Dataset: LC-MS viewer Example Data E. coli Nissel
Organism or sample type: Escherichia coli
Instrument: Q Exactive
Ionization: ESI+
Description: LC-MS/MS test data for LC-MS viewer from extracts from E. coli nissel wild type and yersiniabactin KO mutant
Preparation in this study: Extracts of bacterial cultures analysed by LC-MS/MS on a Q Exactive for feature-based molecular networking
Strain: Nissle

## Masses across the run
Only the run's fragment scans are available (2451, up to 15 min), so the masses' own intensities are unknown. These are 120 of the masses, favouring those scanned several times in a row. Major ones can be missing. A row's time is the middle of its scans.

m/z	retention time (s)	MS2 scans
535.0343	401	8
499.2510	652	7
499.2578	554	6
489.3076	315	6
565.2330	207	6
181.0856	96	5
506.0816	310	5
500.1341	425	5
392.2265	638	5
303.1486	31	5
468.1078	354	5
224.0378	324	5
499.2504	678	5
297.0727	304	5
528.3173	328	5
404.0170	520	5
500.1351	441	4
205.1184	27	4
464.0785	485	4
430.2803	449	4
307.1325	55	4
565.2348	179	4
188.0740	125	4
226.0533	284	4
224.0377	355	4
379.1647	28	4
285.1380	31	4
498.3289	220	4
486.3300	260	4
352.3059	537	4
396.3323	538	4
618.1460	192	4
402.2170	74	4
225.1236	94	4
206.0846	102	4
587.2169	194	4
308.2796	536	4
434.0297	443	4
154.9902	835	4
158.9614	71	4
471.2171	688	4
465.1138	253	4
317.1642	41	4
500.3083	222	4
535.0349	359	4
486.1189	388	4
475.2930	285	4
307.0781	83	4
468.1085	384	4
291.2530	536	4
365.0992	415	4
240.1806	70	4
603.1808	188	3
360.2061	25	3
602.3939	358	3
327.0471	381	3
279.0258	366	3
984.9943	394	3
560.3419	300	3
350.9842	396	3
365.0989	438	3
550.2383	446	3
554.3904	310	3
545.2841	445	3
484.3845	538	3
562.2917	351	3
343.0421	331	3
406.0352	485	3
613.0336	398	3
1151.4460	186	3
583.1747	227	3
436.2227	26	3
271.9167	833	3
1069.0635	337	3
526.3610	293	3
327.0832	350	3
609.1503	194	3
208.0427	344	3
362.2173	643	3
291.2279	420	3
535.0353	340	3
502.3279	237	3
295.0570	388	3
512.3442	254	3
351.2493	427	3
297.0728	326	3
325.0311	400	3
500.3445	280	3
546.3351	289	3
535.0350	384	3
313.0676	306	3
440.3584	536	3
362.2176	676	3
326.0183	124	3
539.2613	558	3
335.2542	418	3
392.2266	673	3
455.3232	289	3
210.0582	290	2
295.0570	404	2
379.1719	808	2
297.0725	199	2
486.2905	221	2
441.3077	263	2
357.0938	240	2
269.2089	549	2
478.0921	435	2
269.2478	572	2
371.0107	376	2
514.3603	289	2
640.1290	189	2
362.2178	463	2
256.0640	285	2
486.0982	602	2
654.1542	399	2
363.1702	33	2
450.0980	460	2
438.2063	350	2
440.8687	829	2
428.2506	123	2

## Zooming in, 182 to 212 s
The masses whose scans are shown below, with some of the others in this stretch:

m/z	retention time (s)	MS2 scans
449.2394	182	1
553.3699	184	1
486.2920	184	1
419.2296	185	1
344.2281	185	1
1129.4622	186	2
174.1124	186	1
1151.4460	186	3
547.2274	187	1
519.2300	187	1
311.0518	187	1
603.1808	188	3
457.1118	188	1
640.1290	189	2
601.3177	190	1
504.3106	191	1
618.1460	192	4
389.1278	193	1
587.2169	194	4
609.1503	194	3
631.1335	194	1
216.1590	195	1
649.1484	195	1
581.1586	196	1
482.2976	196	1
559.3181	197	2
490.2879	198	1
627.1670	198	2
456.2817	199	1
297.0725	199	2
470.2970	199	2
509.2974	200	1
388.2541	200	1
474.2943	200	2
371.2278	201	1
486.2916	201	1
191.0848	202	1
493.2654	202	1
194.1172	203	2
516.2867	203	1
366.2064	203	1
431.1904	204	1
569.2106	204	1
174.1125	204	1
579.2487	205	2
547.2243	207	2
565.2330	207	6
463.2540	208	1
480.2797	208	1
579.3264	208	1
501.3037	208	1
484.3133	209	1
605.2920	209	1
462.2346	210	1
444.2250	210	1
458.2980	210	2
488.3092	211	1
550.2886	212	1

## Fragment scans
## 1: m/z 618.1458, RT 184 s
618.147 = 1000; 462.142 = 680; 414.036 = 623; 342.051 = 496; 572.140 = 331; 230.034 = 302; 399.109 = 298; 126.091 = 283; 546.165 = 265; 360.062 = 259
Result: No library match. No confident formula. Mass differences fit CH2O2 to 572.140. Fragments with one fitting formula: 126.091 C7H12NO+.

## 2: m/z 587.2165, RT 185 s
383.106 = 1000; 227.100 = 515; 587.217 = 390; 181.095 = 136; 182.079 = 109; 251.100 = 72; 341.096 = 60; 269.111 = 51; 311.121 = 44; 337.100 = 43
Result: Likely Aerobactin, CC(=O)N(O)CCCCC(NC(=O)CC(O)(CC(=O)NC(CCCCN(O)C(C)=O)C(=O)O)C(=O)O)C(=O)O (C22H36N4O13, [M+Na]+). Likely class: Carboxylic acids and derivatives.
Fragment ions: 181.095 = C7H14N2NaO2+ | 182.079 = C7H13NNaO3+ | 227.100 = C8H16N2NaO4+ | 251.100 = C10H16N2NaO4+ | 269.111 = C10H18N2NaO5+ | 587.217 = precursor
Possible structures for C22H36N4O13 [M+Na]+ (probability): Aerobactin, CC(=O)N(O)CCCCC(NC(=O)CC(O)(CC(=O)NC(CCCCN(O)C(C)=O)C(=O)O)C(=O)O)C(=O)O 0.74 | CC(=O)N(O)CCCCC(NC(=O)CC(O)(CC(=O)O)C(=O)NC(CCCCN(O)C(C)=O)C(=O)O)C(=O)O (in silico) 0.03 | something else 0.23

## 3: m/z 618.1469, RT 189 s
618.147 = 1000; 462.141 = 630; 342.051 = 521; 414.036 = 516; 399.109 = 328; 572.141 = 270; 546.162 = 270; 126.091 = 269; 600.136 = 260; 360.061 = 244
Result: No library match. Tentative formulas, best first: C20H34N3O15P2+, score 0.19. Mass differences fit H2O to 600.136, CH2O2 to 572.141.

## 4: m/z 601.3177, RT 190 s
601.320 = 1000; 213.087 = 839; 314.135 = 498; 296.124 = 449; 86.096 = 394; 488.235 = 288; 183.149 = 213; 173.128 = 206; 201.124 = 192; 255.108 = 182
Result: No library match. No confident formula. Fragments with one fitting formula: 86.096 C5H12N+. Possible markers: 86.096 (leucine or isoleucine immonium).

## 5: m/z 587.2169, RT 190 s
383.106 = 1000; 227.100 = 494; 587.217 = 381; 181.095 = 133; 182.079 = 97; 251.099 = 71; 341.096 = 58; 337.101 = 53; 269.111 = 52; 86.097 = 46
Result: Likely Aerobactin, CC(=O)N(O)CCCCC(NC(=O)CC(O)(CC(=O)NC(CCCCN(O)C(C)=O)C(=O)O)C(=O)O)C(=O)O (C22H36N4O13, [M+Na]+). Likely class: Carboxylic acids and derivatives.
Fragment ions: 86.097 = C5H12N+ | 181.095 = C7H14N2NaO2+ | 182.079 = C7H13NNaO3+ | 227.100 = C8H16N2NaO4+ | 269.111 = C10H18N2NaO5+ | 587.217 = precursor
Possible structures for C22H36N4O13 [M+Na]+ (probability): Aerobactin, CC(=O)N(O)CCCCC(NC(=O)CC(O)(CC(=O)NC(CCCCN(O)C(C)=O)C(=O)O)C(=O)O)C(=O)O 0.74 | CC(=O)N(O)CCCCC(NC(=O)CC(O)(CC(=O)O)C(=O)NC(CCCCN(O)C(C)=O)C(=O)O)C(=O)O (in silico) 0.03 | something else 0.23

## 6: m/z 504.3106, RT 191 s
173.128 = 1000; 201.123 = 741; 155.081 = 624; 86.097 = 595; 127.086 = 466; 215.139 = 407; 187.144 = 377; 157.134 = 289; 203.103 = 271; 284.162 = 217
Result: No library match. No confident formula. Fragments with one fitting formula: 157.134 C8H17N2O+, 86.097 C5H12N+. Possible markers: 86.097 (leucine or isoleucine immonium).

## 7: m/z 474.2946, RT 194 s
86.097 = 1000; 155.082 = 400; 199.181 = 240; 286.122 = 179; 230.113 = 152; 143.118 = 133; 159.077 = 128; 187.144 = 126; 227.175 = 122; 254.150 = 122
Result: Ion formula probably C21H40N5O7+. Another ion of the same compound would help confirm this.
Fragment ions: 86.097 = C5H12N+ | 143.118 = C7H15N2O+ | 155.082 = C7H11N2O2+ | 159.077 = C6H11N2O3+ | 187.144 = C9H19N2O2+ | 199.181 = C11H23N2O+ | 227.175 = C12H23N2O2+ | 230.113 = C9H16N3O4+ | 254.150 = C12H20N3O3+

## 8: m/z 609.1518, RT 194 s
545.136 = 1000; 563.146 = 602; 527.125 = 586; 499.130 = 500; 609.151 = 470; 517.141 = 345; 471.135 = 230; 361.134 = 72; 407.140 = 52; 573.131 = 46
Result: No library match. Tentative formulas, best first: C33H25N2O10+, score 0.27; C21H29N4O17+, score 0.16. Mass differences fit CH2O2 to 563.146, CH2O2 + H2O to 545.136.

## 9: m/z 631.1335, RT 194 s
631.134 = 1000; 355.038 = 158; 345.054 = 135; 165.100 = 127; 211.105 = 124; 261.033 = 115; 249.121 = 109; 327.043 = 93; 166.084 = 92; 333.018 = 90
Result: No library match. No confident formula.

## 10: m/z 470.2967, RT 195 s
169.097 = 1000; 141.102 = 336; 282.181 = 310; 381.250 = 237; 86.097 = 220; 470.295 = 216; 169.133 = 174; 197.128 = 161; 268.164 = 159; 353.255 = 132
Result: Likely formula C22H39N5O6 ([M+H]+, ion C22H40N5O6+). Likely class: Polypeptides.
Fragment ions: 86.097 = C5H12N+ | 141.102 = C7H13N2O+ | 169.097 = C8H13N2O2+ | 169.133 = C9H17N2O+ | 197.128 = C10H17N2O2+ | 268.164 = C13H22N3O3+ | 282.181 = C14H24N3O3+ | 353.255 = C18H33N4O3+ | 381.250 = C19H33N4O4+ | 470.295 = precursor

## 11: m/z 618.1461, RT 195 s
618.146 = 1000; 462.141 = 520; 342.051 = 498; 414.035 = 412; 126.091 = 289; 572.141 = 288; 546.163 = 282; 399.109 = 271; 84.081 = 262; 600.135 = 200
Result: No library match. Tentative formulas, best first: C20H34N3O15P2+, score 0.34. Mass differences fit H2O to 600.135, CH2O2 to 572.141. Fragments with one fitting formula: 84.081 C5H10N+. Possible markers: 84.081 (lysine or pipecolate immonium).

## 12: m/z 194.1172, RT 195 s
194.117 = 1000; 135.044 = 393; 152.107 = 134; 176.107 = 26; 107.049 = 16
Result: Composition C11H16NO2+; not identified further.
Fragment ions: 107.049 = C7H7O+ | 135.044 = C8H7O2+ | 152.107 = C9H14NO+ | 176.107 = C11H14NO+ | 194.117 = precursor
Possible structures (probability): isoproterenol, CC(C)NCC(O)c1ccc(O)c(O)c1 as [M+H-H2O]+ 0.14 | 2-phenyl-2-(propan-2-ylamino)acetic acid, CC(C)NC(C(=O)O)c1ccccc1 as [M+H]+ 0.06 | (4-carboxyphenyl)methyl-trimethylazanium, C[N+](C)(C)Cc1ccc(C(=O)O)cc1 as [M]+ 0.05 | 2-phenyl-2-(propylamino)acetic acid, CCCNC(C(=O)O)c1ccccc1 as [M+H]+ 0.04 | something else 0.71

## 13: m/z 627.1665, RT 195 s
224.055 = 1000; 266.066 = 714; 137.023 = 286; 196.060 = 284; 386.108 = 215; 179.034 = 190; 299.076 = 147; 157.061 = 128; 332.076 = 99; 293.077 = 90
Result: Likely formula C26H30N2O16 ([M+H]+, ion C26H31N2O16+). Likely class: Peptidomimetics.
Fragment ions: 137.023 = C7H5O3+ | 157.061 = C6H9N2O3+ | 179.034 = C9H7O4+ | 196.060 = C9H10NO4+ | 224.055 = C10H10NO5+ | 266.066 = C12H12NO6+ | 293.077 = C13H13N2O6+ | 299.076 = C13H15O8+ | 332.076 = C16H14NO7+ | 386.108 = C16H20NO10+
Possible structures for C26H30N2O16 [M+H]+ (probability): O=C(NC(COC(=O)C(CO)NC(=O)c1cccc(O)c1O)C(=O)O)c1cc(C2OC(CO)C(O)C(O)C2O)cc(O)c1O 0.20 | O=C(NC(COC(=O)C(CO)NC(=O)c1cc(C2OC(CO)C(O)C(O)C2O)cc(O)c1O)C(=O)O)c1cccc(O)c1O 0.12 | something else 0.68

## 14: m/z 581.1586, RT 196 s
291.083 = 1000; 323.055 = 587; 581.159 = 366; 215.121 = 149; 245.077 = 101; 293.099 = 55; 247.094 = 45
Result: The ion at 291.083 would be the monomer if this is a proton-bound dimer. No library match. No confident formula.

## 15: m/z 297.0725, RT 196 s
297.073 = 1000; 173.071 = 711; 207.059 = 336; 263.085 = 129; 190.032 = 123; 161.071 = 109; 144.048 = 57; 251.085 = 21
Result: Ion formula probably C13H17N2O2S2+.
Fragment ions: 144.048 = C6H10NOS+ | 161.071 = C9H9N2O+ | 173.071 = C10H9N2O+ | 190.032 = C10H8NOS+ | 207.059 = C10H11N2OS+ | 263.085 = C13H15N2O2S+ | 297.073 = precursor
Possible structures for C13H16N2O2S2 [M+H]+ (probability): OCC1CSC(C2CSC(c3ccccc3O)=N2)N1 0.26 | something else 0.74

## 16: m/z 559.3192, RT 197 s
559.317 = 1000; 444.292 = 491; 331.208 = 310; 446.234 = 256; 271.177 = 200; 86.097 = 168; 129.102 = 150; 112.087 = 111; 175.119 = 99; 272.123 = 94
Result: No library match. No confident formula. Fragments with one fitting formula: 86.097 C5H12N+. Possible markers: 86.097 (leucine or isoleucine immonium).

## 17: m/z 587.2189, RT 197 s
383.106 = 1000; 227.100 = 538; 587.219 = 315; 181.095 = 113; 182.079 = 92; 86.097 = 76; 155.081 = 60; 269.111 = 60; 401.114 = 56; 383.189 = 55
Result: Likely Aerobactin, CC(=O)N(O)CCCCC(NC(=O)CC(O)(CC(=O)NC(CCCCN(O)C(C)=O)C(=O)O)C(=O)O)C(=O)O (C22H36N4O13, [M+Na]+). Likely class: Carboxylic acids and derivatives.
Fragment ions: 86.097 = C5H12N+ | 155.081 = C7H11N2O2+ | 181.095 = C7H14N2NaO2+ | 182.079 = C7H13NNaO3+ | 227.100 = C8H16N2NaO4+ | 383.189 = C15H28N4NaO6+ | 587.219 = precursor
Possible structures for C22H36N4O13 [M+Na]+ (probability): Aerobactin, CC(=O)N(O)CCCCC(NC(=O)CC(O)(CC(=O)NC(CCCCN(O)C(C)=O)C(=O)O)C(=O)O)C(=O)O 0.74 | CC(=O)N(O)CCCCC(NC(=O)CC(O)(CC(=O)O)C(=O)NC(CCCCN(O)C(C)=O)C(=O)O)C(=O)O (in silico) 0.03 | something else 0.23

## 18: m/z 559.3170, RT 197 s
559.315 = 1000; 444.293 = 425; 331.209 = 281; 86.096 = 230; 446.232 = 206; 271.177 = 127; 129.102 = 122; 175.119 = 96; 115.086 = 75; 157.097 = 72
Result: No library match. No confident formula. Fragments with one fitting formula: 157.097 C7H13N2O2+, 115.086 C5H11N2O+, 86.096 C5H12N+. Possible markers: 86.096 (leucine or isoleucine immonium).

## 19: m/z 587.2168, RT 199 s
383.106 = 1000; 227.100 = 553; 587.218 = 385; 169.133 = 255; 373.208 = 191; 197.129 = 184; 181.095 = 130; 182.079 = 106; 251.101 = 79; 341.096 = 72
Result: Likely Aerobactin, CC(=O)N(O)CCCCC(NC(=O)CC(O)(CC(=O)NC(CCCCN(O)C(C)=O)C(=O)O)C(=O)O)C(=O)O (C22H36N4O13, [M+Na]+). Likely class: Carboxylic acids and derivatives.
Fragment ions: 169.133 = C9H17N2O+ | 181.095 = C7H14N2NaO2+ | 182.079 = C7H13NNaO3+ | 197.129 = C10H17N2O2+ | 227.100 = C8H16N2NaO4+ | 251.101 = C10H16N2NaO4+ | 587.218 = precursor
Possible structures for C22H36N4O13 [M+Na]+ (probability): Aerobactin, CC(=O)N(O)CCCCC(NC(=O)CC(O)(CC(=O)NC(CCCCN(O)C(C)=O)C(=O)O)C(=O)O)C(=O)O 0.72 | CC(=O)N(O)CCCCC(NC(=O)CC(O)(CC(=O)O)C(=O)NC(CCCCN(O)C(C)=O)C(=O)O)C(=O)O (in silico) 0.03 | something else 0.25

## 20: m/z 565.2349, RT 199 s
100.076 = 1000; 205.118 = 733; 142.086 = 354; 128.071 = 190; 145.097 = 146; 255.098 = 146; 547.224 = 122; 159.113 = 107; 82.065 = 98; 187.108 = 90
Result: Level 2: Aerobactin | C22H36N4O13 | [M+H]+ | CC(=O)N(O)CCCCC(NC(=O)CC(O)(CC(=O)NC(CCCCN(O)C(C)=O)C(=O)O)C(=O)O)C(=O)O. (Organic acids and derivatives > Carboxylic acids and derivatives).
Fragment ions: 82.065 = C5H8N+ | 100.076 = C5H10NO+ | 128.071 = C6H10NO2+ | 142.086 = C7H12NO2+ | 145.097 = C6H13N2O2+ | 159.113 = C7H15N2O2+ | 187.108 = C8H15N2O3+ | 205.118 = C8H17N2O4+ | 255.098 = C11H15N2O5+ | 547.224 = C22H35N4O12+

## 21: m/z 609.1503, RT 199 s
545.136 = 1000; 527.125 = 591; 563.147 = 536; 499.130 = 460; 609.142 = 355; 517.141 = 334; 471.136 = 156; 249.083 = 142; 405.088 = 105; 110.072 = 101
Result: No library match. No confident formula. Mass differences fit CH2O2 to 563.147, CH2O2 + H2O to 545.136.

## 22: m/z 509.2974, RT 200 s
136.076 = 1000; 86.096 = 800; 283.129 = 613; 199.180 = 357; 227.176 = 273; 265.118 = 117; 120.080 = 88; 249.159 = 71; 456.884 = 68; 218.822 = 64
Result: Ion formula probably C25H41N4O7+. Likely class: Polypeptides.
Fragment ions: 86.096 = C5H12N+ | 120.080 = C8H10N+ | 136.076 = C8H10NO+ | 199.180 = C11H23N2O+ | 227.176 = C12H23N2O2+ | 249.159 = C14H21N2O2+ | 265.118 = C13H17N2O4+ | 283.129 = C13H19N2O5+

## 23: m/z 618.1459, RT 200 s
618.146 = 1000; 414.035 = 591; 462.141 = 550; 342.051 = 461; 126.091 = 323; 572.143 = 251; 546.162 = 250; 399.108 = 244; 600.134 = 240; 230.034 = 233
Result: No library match. Tentative formulas, best first: C20H34N3O15P2+, score 0.37. Mass differences fit H2O to 600.134.

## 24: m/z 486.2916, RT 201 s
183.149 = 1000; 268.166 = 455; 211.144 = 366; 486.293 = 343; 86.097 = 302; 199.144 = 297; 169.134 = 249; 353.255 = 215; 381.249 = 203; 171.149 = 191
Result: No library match. No confident formula. Fragments with one fitting formula: 86.097 C5H12N+. Possible markers: 86.097 (leucine or isoleucine immonium).

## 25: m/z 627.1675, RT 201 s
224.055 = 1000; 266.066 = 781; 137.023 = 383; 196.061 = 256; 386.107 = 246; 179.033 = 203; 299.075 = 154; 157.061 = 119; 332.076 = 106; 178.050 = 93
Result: Likely formula C26H30N2O16 ([M+H]+, ion C26H31N2O16+). Likely class: Peptidomimetics.
Fragment ions: 137.023 = C7H5O3+ | 157.061 = C6H9N2O3+ | 178.050 = C9H8NO3+ | 179.033 = C9H7O4+ | 196.061 = C9H10NO4+ | 224.055 = C10H10NO5+ | 266.066 = C12H12NO6+ | 299.075 = C13H15O8+ | 332.076 = C16H14NO7+ | 386.107 = C16H20NO10+
Possible structures for C26H30N2O16 [M+H]+ (probability): O=C(NC(COC(=O)C(CO)NC(=O)c1cccc(O)c1O)C(=O)O)c1cc(C2OC(CO)C(O)C(O)C2O)cc(O)c1O 0.20 | O=C(NC(COC(=O)C(CO)NC(=O)c1cc(C2OC(CO)C(O)C(O)C2O)cc(O)c1O)C(=O)O)c1cccc(O)c1O 0.12 | something else 0.68

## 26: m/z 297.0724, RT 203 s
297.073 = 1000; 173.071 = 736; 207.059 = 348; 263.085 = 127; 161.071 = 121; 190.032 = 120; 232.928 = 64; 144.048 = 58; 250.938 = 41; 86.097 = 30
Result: Ion formula probably C13H17N2O2S2+.
Fragment ions: 86.097 = C5H12N+ | 144.048 = C6H10NOS+ | 161.071 = C9H9N2O+ | 173.071 = C10H9N2O+ | 190.032 = C10H8NOS+ | 207.059 = C10H11N2OS+ | 263.085 = C13H15N2O2S+ | 297.073 = precursor
Possible structures for C13H16N2O2S2 [M+H]+ (probability): OCC1CSC(C2CSC(c3ccccc3O)=N2)N1 0.26 | something else 0.74

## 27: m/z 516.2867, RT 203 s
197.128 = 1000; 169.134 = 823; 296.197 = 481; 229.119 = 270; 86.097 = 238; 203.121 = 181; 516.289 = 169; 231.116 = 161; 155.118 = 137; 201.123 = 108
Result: Likely formula C23H41N5O6S ([M+H]+, ion C23H42N5O6S+). Likely class: Carboxylic acids and derivatives.
Fragment ions: 86.097 = C5H12N+ | 155.118 = C8H15N2O+ | 169.134 = C9H17N2O+ | 197.128 = C10H17N2O2+ | 201.123 = C9H17N2O3+ | 203.121 = C9H19N2OS+ | 229.119 = C10H17N2O4+ | 296.197 = C15H26N3O3+ | 516.289 = precursor

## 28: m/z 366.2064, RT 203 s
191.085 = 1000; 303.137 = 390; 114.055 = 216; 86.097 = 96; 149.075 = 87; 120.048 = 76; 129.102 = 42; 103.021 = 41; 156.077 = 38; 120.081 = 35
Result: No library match. Tentative formulas, best first: C15H32N3O5S+, score 0.20. Fragments with one fitting formula: 114.055 C5H8NO2+, 86.097 C5H12N+.

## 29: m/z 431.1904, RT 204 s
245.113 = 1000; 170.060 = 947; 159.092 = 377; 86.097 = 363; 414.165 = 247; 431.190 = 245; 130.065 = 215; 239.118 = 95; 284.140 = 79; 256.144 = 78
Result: [M+H]+ of C21H26N4O6; a weak lead is NC(Cc1c[nH]c2ccccc12)C(=O)N1CCCC1C(=O)NC(CCC(=O)O)C(=O)O or something close to it.
Fragment ions: 86.097 = C5H12N+ | 130.065 = C9H8N+ | 159.092 = C10H11N2+ | 170.060 = C11H8NO+ | 239.118 = C15H15N2O+ | 245.113 = C10H17N2O5+ | 256.144 = C15H18N3O+ | 284.140 = C16H18N3O2+ | 414.165 = C21H24N3O6+ | 431.190 = precursor

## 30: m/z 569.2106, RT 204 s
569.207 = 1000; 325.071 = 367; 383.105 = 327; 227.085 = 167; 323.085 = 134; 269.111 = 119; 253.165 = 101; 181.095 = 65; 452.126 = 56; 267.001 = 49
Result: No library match. Tentative formulas, best first: C27H34N2NaO10+, score 0.17.

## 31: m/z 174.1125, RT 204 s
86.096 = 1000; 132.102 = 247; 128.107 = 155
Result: [M+H]+ of C8H15NO3; a weak lead is N-acetyl-l-leucine, CC(=O)NC(CC(C)C)C(=O)O or something close to it.
Fragment ions: 86.096 = C5H12N+ | 128.107 = C7H14NO+ | 132.102 = C6H14NO2+

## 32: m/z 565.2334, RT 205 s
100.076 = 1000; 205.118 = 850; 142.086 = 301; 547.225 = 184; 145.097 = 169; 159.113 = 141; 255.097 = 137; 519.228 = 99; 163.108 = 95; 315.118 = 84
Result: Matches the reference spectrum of Aerobactin. Formula C22H36N4O13, ion [M+H]+, structure ON(CCCCC(NC(=O)CC(O)(CC(=O)NC(CCCCN(O)C(C)=O)C(=O)O)C(=O)O)C(=O)O)C(C)=O.
Fragment ions: 100.076 = C5H10NO+ | 142.086 = C7H12NO2+ | 145.097 = C6H13N2O2+ | 159.113 = C7H15N2O2+ | 163.108 = C6H15N2O3+ | 205.118 = C8H17N2O4+ | 255.097 = C11H15N2O5+ | 315.118 = C13H19N2O7+ | 519.228 = C21H35N4O11+ | 547.225 = C22H35N4O12+

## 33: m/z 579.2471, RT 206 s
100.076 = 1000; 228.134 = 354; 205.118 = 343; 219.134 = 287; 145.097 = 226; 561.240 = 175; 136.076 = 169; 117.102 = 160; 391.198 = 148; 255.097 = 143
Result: Likely formula C23H38N4O13 ([M+H]+, ion C23H39N4O13+). Likely class: Carboxylic acids and derivatives.
Fragment ions: 100.076 = C5H10NO+ | 117.102 = C5H13N2O+ | 136.076 = C8H10NO+ | 145.097 = C6H13N2O2+ | 205.118 = C8H17N2O4+ | 219.134 = C9H19N2O4+ | 228.134 = C10H18N3O3+ | 255.097 = C11H15N2O5+ | 561.240 = C23H37N4O12+
Possible structures for C23H38N4O13 [M+H]+ (probability): CCC(=O)N(O)CCCCC(NC(=O)CC(O)(CC(=O)NC(CCCCN(O)C(C)=O)C(=O)O)C(=O)O)C(=O)O (in silico) 0.21 | something else 0.79

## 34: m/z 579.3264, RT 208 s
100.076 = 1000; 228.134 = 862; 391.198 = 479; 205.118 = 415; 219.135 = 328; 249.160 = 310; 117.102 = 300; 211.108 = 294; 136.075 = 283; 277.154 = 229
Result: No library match. No confident formula. Fragments with one fitting formula: 117.102 C5H13N2O+.

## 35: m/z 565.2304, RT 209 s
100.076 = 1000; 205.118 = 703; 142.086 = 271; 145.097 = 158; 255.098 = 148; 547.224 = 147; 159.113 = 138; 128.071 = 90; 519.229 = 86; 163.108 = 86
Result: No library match. Tentative formulas, best first: C34H33N2O6+, score 0.09. Fragments with one fitting formula: 163.108 C6H15N2O3+, 159.113 C7H15N2O2+, 145.097 C6H13N2O2+.

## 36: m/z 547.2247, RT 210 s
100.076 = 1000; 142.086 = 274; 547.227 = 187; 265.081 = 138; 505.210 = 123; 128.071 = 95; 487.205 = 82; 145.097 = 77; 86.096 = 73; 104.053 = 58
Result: Elutes with scan 20, and together they fit one molecule, C22H36N4O13, as [M+H]+ there and [M+H-H2O]+ here. The ion is then C22H35N4O12+.
Fragment ions: 86.096 = C5H12N+ | 100.076 = C5H10NO+ | 128.071 = C6H10NO2+ | 142.086 = C7H12NO2+ | 145.097 = C6H13N2O2+ | 265.081 = C12H13N2O5+ | 487.205 = C20H31N4O10+ | 547.227 = precursor

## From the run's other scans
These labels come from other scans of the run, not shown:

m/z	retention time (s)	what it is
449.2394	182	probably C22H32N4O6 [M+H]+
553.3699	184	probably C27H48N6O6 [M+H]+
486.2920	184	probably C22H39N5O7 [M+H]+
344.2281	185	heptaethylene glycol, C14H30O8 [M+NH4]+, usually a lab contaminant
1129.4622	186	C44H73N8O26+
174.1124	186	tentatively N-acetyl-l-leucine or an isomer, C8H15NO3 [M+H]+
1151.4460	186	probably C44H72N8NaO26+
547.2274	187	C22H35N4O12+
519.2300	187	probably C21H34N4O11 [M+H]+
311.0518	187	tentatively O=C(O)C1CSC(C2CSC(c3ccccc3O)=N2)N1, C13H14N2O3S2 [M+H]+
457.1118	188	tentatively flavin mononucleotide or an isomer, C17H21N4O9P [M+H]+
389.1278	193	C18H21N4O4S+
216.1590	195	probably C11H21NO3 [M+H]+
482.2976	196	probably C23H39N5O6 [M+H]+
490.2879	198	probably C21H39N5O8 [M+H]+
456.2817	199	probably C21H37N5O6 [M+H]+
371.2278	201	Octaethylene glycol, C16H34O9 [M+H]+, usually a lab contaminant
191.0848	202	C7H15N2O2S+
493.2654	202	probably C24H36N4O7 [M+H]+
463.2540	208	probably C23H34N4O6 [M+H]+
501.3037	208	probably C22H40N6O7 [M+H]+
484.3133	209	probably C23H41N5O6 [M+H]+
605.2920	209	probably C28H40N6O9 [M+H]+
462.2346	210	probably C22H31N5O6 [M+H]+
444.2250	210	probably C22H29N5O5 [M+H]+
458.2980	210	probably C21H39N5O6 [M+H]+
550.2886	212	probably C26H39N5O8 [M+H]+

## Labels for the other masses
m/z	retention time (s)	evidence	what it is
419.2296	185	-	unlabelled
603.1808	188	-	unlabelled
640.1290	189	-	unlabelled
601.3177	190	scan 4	unlabelled
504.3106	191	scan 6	unlabelled
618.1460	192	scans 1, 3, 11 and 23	unlabelled
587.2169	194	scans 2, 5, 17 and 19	likely Aerobactin, C22H36N4O13 [M+Na]+
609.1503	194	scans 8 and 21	unlabelled
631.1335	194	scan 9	unlabelled
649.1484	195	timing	probably [M+Na]+ of the molecule that gives 627.1670 (C26H30N2O16)
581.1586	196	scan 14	unlabelled
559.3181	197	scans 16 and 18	unlabelled
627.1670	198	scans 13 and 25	probably C26H30N2O16 [M+H]+
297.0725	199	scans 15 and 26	tentatively C13H17N2O2S2+
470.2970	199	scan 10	probably C22H39N5O6 [M+H]+
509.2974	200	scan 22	tentatively C25H41N4O7+
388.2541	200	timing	probably [M+NH4]+ of the molecule that gives 371.2278 (Octaethylene glycol), usually a lab contaminant
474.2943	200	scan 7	tentatively C21H40N5O7+
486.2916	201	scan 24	unlabelled
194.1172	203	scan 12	C11H16NO2+
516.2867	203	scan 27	probably C23H41N5O6S [M+H]+
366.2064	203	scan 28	unlabelled
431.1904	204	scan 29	tentatively NC(Cc1c[nH]c2ccccc12)C(=O)N1CCCC1C(=O)NC(CCC(=O)O)C(=O)O or an isomer, C21H26N4O6 [M+H]+
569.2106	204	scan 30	unlabelled
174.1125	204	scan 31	tentatively N-acetyl-l-leucine or an isomer, C8H15NO3 [M+H]+
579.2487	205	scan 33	probably C23H38N4O13 [M+H]+
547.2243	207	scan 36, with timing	probably [M+H-H2O]+ of the molecule that gives 565.2330 (putatively Aerobactin)
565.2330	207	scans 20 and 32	putatively Aerobactin, C22H36N4O13 [M+H]+
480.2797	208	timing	probably [M+Na]+ of the molecule that gives 458.2980 (C21H39N5O6)
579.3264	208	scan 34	unlabelled
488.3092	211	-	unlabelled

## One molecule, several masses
- At 198 s, 2 masses probably come from one molecule, C26H30N2O16: 627.1670 [M+H]+ and 649.1484 [M+Na]+.
- At 201 s, 2 masses probably come from one molecule, Octaethylene glycol (C16H34O9), usually a lab contaminant: 371.2278 [M+H]+ and 388.2541 [M+NH4]+.
- At 207 s, 2 masses probably come from one molecule, putatively Aerobactin (C22H36N4O13): 565.2330 [M+H]+ and 547.2243 [M+H-H2O]+.
- At 210 s, 2 masses probably come from one molecule, C21H39N5O6: 458.2980 [M+H]+ and 480.2797 [M+Na]+.